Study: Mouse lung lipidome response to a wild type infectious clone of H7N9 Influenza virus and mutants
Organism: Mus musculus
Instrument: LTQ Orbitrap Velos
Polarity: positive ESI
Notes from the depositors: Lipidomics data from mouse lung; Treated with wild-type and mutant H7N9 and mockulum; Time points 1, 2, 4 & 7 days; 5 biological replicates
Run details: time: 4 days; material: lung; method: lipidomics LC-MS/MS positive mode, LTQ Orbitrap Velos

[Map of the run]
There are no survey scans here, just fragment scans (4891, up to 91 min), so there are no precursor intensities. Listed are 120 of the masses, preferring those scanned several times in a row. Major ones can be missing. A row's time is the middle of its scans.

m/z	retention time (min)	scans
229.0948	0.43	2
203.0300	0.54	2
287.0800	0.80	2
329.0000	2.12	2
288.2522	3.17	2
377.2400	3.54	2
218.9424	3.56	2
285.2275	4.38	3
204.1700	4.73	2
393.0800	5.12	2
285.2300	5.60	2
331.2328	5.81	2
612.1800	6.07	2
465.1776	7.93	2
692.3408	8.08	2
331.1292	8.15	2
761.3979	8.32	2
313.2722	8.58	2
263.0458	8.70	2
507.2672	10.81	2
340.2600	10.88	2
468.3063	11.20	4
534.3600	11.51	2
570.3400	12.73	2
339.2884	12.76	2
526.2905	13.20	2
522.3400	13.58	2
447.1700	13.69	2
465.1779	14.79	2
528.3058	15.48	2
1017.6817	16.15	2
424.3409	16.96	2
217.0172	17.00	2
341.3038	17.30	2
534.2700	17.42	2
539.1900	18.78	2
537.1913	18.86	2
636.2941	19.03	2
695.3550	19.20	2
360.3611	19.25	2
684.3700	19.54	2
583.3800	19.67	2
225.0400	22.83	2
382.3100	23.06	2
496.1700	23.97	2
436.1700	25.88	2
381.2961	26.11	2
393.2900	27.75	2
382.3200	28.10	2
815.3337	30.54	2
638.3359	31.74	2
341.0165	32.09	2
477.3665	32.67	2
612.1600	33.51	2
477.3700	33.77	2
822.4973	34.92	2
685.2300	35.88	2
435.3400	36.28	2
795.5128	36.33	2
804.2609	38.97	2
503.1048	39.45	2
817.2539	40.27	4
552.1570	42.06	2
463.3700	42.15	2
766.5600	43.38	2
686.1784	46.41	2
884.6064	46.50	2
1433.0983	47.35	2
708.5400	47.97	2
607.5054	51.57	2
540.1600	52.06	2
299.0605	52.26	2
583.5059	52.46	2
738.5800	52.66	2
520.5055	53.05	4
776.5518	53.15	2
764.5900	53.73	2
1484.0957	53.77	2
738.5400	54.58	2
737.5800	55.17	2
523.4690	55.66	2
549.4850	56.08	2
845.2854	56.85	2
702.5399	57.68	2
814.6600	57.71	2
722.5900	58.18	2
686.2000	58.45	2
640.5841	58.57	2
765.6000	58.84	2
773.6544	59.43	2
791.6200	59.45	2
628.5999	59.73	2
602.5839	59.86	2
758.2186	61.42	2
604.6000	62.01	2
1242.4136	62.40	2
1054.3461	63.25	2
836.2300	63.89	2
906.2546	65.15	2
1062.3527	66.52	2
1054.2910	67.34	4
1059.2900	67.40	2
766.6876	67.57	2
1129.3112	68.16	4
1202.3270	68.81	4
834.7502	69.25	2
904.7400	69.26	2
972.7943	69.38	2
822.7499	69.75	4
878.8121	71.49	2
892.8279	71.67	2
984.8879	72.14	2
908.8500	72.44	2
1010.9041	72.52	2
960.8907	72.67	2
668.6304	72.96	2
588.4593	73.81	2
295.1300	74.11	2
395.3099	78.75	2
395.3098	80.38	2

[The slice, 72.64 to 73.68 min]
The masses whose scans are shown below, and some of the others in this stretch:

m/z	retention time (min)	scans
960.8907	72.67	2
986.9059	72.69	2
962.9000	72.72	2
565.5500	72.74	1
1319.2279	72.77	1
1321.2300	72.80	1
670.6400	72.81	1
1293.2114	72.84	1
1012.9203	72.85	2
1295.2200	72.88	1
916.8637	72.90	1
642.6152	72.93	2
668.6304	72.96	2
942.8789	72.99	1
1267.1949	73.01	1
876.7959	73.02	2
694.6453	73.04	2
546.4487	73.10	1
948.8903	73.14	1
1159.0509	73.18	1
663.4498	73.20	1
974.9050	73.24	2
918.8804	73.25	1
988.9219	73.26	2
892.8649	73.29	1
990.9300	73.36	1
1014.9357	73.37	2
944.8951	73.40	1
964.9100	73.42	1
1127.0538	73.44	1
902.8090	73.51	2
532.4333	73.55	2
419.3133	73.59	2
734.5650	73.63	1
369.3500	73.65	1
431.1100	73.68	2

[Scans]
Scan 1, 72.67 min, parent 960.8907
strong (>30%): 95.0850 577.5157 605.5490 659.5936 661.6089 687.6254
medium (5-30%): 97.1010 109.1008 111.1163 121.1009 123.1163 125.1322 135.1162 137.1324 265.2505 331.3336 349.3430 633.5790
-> [M+NH4]+ of TG 58:2, C61H114O6 (rule-based lipid annotation).
Peaks: 687.6254 = C45H83O4+; 661.6089 = C43H81O4+; 659.5936 = C43H79O4+; 633.5790 = C41H77O4+; 605.5490 = C39H73O4+; 577.5157 = C37H69O4+; 331.3336 = C24H43+; 265.2505 = C18H33O+; 137.1324 = C10H17+; 135.1162 = C10H15+; 125.1322 = C9H17+; 123.1163 = C9H15+; 121.1009 = C9H13+; 111.1163 = C8H15+; 109.1008 = C8H13+; 97.1010 = C7H13+; 95.0850 = C7H11+

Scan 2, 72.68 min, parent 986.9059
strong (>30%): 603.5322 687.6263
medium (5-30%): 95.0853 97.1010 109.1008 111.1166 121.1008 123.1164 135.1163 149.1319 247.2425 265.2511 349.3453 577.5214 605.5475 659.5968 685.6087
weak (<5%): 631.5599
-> Level 3: TG 60:3 | C63H116O6 | [M+NH4]+. Sum composition; the individual chains are not resolved.
Peaks: 687.6263 = C45H83O4+; 685.6087 = C45H81O4+; 659.5968 = C43H79O4+; 605.5475 = C39H73O4+; 603.5322 = C39H71O4+; 349.3453 = C24H45O+; 265.2511 = C18H33O+; 149.1319 = C11H17+; 135.1163 = C10H15+; 123.1164 = C9H15+; 121.1008 = C9H13+; 111.1166 = C8H15+; 109.1008 = C8H13+; 97.1010 = C7H13+; 95.0853 = C7H11+

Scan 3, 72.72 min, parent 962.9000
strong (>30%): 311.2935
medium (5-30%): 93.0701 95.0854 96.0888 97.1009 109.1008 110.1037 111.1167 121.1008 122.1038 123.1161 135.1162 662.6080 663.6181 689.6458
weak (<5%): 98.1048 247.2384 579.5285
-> Tentative composition C61H118NO6+.

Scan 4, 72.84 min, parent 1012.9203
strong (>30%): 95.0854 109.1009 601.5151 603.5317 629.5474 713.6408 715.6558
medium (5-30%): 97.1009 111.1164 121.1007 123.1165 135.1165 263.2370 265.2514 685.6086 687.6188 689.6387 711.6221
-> [M+NH4]+ of TG 62:4, C65H118O6 (rule-based lipid annotation).
Peaks: 715.6558 = C47H87O4+; 713.6408 = C47H85O4+; 689.6387 = C45H85O4+; 685.6086 = C45H81O4+; 629.5474 = C41H73O4+; 603.5317 = C39H71O4+; 601.5151 = C39H69O4+; 265.2514 = C18H33O+; 263.2370 = C18H31O+; 135.1165 = C10H15+; 123.1165 = C9H15+; 121.1007 = C9H13+; 111.1164 = C8H15+; 109.1009 = C8H13+; 97.1009 = C7H13+; 95.0854 = C7H11+

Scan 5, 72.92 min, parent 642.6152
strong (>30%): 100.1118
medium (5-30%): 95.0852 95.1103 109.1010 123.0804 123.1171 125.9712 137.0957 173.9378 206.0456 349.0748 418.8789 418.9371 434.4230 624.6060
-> The ion is C43H80NO2+.
Peaks: 624.6060 = C43H78NO+ (loss of H2O); 137.0957 = C9H13O+; 123.1171 = C9H15+; 123.0804 = C8H11O+; 109.1010 = C8H13+; 100.1118 = C6H14N+; 95.0852 = C7H11+

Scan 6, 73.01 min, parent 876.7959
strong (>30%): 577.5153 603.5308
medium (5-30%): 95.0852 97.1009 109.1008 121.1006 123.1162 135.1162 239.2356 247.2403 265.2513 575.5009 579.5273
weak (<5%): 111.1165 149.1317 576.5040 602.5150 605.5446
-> Level 3: TG 52:2 | C55H102O6 | [M+NH4]+.
Peaks: 603.5308 = C39H71O4+; 577.5153 = C37H69O4+; 575.5009 = C37H67O4+; 265.2513 = C18H33O+; 247.2403 = C18H31+; 239.2356 = C16H31O+; 149.1317 = C11H17+; 135.1162 = C10H15+; 123.1162 = C9H15+; 121.1006 = C9H13+; 111.1165 = C8H15+; 109.1008 = C8H13+; 97.1009 = C7H13+; 95.0852 = C7H11+

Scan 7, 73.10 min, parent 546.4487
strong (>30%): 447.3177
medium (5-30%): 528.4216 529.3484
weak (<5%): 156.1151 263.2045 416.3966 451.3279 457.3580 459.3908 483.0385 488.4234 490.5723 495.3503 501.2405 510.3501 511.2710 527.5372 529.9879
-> Tentative composition C34H60NO4+. This scan alone may not settle the call. Much of the strong signal is not assigned to this ion.

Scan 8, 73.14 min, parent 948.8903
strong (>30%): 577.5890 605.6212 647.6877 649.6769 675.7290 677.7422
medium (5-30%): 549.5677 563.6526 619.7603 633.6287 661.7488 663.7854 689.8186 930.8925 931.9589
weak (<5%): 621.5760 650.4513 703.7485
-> The ion is C60H118NO6+.

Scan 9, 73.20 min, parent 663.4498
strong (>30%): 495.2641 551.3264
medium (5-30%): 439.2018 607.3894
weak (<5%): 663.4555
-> [M+H]+ of C42H63O4P, probably Tris(2,4-di-tert-butylphenyl)phosphate, CC(C)(C)c1ccc(OP(=O)(Oc2ccc(C(C)(C)C)cc2C(C)(C)C)Oc2ccc(C(C)(C)C)cc2C(C)(C)C)c(C(C)(C)C)c1. Class: Organic phosphoric acids and derivatives.
Chance of each structure for C42H63O4P [M+H]+: 80% Tris(2,4-di-tert-butylphenyl)phosphate, CC(C)(C)c1ccc(OP(=O)(Oc2ccc(C(C)(C)C)cc2C(C)(C)C)Oc2ccc(C(C)(C)C)cc2C(C)(C)C)c(C(C)(C)C)c1; 4% tris(3,5-ditert-butylphenyl) phosphate, CC(C)(C)c1cc(OP(=O)(Oc2cc(C(C)(C)C)cc(C(C)(C)C)c2)Oc2cc(C(C)(C)C)cc(C(C)(C)C)c2)cc(C(C)(C)C)c1; 16% something else
Peaks: 663.4555 = C42H64O4P+ (precursor); 607.3894 = C38H56O4P+ (loss of C4H8); 551.3264 = C34H48O4P+; 495.2641 = C30H40O4P+; 439.2018 = C26H32O4P+

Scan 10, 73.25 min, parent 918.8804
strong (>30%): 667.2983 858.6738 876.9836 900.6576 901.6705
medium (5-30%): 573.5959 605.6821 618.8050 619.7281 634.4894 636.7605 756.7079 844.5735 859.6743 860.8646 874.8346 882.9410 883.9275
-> Tentative composition C59H116NO5+. This scan alone may not settle the call.

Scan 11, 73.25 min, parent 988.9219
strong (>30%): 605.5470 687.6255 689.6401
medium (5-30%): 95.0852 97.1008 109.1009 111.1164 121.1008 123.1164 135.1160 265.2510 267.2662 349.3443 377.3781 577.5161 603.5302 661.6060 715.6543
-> Level 3: TG 60:2 | C63H118O6 | [M+NH4]+. Sum composition; the individual chains are not resolved.
Peaks: 715.6543 = C47H87O4+; 689.6401 = C45H85O4+; 687.6255 = C45H83O4+; 605.5470 = C39H73O4+; 603.5302 = C39H71O4+; 577.5161 = C37H69O4+; 377.3781 = C26H49O+; 349.3443 = C24H45O+; 267.2662 = C18H35O+; 265.2510 = C18H33O+; 135.1160 = C10H15+; 123.1164 = C9H15+; 121.1008 = C9H13+; 111.1164 = C8H15+; 109.1009 = C8H13+; 97.1008 = C7H13+; 95.0852 = C7H11+

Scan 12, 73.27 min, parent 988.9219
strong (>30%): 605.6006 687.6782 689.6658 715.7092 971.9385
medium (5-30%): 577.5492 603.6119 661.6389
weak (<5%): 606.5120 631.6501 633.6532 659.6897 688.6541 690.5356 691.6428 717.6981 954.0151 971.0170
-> Tentative composition C63H122NO6+.

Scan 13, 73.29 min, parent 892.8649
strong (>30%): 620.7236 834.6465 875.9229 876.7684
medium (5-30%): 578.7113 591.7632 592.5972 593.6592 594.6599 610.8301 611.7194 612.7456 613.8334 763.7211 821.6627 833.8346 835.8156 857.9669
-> Tentative composition C57H114NO5+.

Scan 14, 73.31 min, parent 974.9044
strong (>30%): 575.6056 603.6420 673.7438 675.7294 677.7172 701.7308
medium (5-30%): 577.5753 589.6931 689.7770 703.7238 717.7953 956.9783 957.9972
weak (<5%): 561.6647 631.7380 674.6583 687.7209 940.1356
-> Tentative composition C62H120NO6+.

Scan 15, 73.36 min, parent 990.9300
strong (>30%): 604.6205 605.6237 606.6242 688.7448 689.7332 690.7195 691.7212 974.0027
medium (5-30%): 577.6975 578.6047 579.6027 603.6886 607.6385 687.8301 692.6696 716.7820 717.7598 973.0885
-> Tentative composition C63H122NO6+. The selected precursor is its M+2 isotope peak.

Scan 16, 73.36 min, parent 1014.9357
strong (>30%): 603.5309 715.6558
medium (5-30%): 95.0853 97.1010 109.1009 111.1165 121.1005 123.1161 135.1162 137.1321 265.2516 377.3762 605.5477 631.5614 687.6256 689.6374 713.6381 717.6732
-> Lipid: TG 62:3 (C65H120O6, [M+NH4]+).
Peaks: 717.6732 = C47H89O4+; 715.6558 = C47H87O4+; 687.6256 = C45H83O4+; 631.5614 = C41H75O4+; 605.5477 = C39H73O4+; 603.5309 = C39H71O4+; 377.3762 = C26H49O+; 265.2516 = C18H33O+; 137.1321 = C10H17+; 135.1162 = C10H15+; 123.1161 = C9H15+; 121.1005 = C9H13+; 111.1165 = C8H15+; 109.1009 = C8H13+; 97.1010 = C7H13+; 95.0853 = C7H11+

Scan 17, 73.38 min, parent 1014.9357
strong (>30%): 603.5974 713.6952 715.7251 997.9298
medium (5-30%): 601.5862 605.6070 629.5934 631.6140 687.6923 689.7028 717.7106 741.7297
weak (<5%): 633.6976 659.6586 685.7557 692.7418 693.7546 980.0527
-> The ion is C65H124NO6+. This scan alone may not settle the call.

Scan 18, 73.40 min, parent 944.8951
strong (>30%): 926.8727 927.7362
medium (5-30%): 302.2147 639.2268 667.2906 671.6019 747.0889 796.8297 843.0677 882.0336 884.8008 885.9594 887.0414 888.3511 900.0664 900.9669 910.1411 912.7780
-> Tentative composition C61H118NO5+. This scan alone may not settle the call.

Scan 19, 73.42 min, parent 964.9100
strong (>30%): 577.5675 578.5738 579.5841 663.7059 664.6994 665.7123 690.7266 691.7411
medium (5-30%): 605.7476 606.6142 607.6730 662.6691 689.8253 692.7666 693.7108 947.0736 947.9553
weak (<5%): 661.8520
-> Tentative composition C61H120NO6+. The selected precursor is its M+2 isotope peak.

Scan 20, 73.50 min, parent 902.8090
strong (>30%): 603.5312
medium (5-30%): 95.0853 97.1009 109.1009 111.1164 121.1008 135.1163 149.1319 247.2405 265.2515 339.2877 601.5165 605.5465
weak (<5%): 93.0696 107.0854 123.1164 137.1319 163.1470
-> Level 3: TG 54:3 | C57H104O6 | [M+NH4]+.
Peaks: 605.5465 = C39H73O4+; 603.5312 = C39H71O4+; 601.5165 = C39H69O4+; 339.2877 = C21H39O3+; 265.2515 = C18H33O+; 247.2405 = C18H31+; 149.1319 = C11H17+; 135.1163 = C10H15+; 123.1164 = C9H15+; 121.1008 = C9H13+; 111.1164 = C8H15+; 109.1009 = C8H13+; 97.1009 = C7H13+; 95.0853 = C7H11+

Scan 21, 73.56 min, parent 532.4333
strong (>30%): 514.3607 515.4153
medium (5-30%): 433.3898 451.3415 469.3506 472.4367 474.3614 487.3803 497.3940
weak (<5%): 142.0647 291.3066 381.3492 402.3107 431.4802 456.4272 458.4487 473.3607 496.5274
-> Tentative composition C33H58NO4+. Much of the strong signal is not assigned to this ion.

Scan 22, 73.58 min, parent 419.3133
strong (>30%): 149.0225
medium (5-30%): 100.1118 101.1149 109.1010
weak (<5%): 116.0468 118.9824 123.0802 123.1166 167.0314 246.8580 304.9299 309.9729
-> C26H43O4+; most likely C26H42O4 as [M+H]+. No structure assigned. Class: Benzene and substituted derivatives.
Peaks: 149.0225 = C8H5O3+; 109.1010 = C8H13+

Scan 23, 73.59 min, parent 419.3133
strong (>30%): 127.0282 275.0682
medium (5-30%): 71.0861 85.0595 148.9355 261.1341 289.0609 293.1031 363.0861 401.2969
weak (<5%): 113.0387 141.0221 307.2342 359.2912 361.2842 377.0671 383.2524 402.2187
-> Tentative composition C26H43O4+. Much of the strong signal is not assigned to this ion.

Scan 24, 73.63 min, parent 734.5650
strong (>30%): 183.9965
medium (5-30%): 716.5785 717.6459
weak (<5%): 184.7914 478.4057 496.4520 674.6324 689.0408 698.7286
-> Tentative composition C40H81NO8P+. This scan alone may not settle the call.

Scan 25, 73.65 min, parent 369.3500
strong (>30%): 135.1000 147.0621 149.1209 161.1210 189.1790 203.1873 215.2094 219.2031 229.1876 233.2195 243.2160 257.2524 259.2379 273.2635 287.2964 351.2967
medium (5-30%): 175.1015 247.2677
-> The ion is C27H45+. This scan alone may not settle the call. Much of the strong signal is not assigned to this ion.

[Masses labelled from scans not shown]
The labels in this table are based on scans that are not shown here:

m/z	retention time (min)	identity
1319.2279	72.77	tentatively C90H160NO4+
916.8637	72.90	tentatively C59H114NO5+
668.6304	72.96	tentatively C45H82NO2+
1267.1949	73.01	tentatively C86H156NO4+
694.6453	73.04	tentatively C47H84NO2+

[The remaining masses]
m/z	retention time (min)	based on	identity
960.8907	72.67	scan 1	TG 58:2, C61H114O6 [M+NH4]+
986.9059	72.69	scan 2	TG 60:3, C63H116O6 [M+NH4]+
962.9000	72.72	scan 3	perhaps an isotope peak of C61H118NO6+
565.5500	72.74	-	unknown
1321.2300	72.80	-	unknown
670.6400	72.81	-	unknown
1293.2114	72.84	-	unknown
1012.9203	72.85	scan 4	TG 62:4, C65H118O6 [M+NH4]+
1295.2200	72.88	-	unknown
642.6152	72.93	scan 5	C43H80NO2+
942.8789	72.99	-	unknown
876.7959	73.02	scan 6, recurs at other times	TG 52:2, C55H102O6 [M+NH4]+ (perhaps background, or a peak's tail)
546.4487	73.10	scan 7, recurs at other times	tentatively C34H60NO4+ (the spectrum may be mixed) (perhaps background, or a peak's tail)
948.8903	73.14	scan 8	probably C60H118NO6+
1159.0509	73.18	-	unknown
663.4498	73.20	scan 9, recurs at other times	likely Tris(2,4-di-tert-butylphenyl)phosphate, C42H63O4P [M+H]+, usually a lab contaminant (perhaps background, or a peak's tail)
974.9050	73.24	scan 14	tentatively C62H120NO6+
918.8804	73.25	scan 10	tentatively C59H116NO5+
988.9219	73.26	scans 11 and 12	TG 60:2, C63H118O6 [M+NH4]+
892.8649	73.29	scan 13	tentatively C57H114NO5+
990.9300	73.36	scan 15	perhaps an isotope peak of C63H122NO6+
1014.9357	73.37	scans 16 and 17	TG 62:3, C65H120O6 [M+NH4]+
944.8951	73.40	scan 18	tentatively C61H118NO5+
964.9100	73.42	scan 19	perhaps an isotope peak of C61H120NO6+
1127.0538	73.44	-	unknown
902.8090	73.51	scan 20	TG 54:3, C57H104O6 [M+NH4]+
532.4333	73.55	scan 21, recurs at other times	tentatively C33H58NO4+ (the spectrum may be mixed) (perhaps background, or a peak's tail)
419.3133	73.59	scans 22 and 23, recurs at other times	probably C26H42O4 [M+H]+ (perhaps background, or a peak's tail)
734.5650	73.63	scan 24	tentatively C40H81NO8P+
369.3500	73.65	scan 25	probably C27H45+ (the spectrum may be mixed)
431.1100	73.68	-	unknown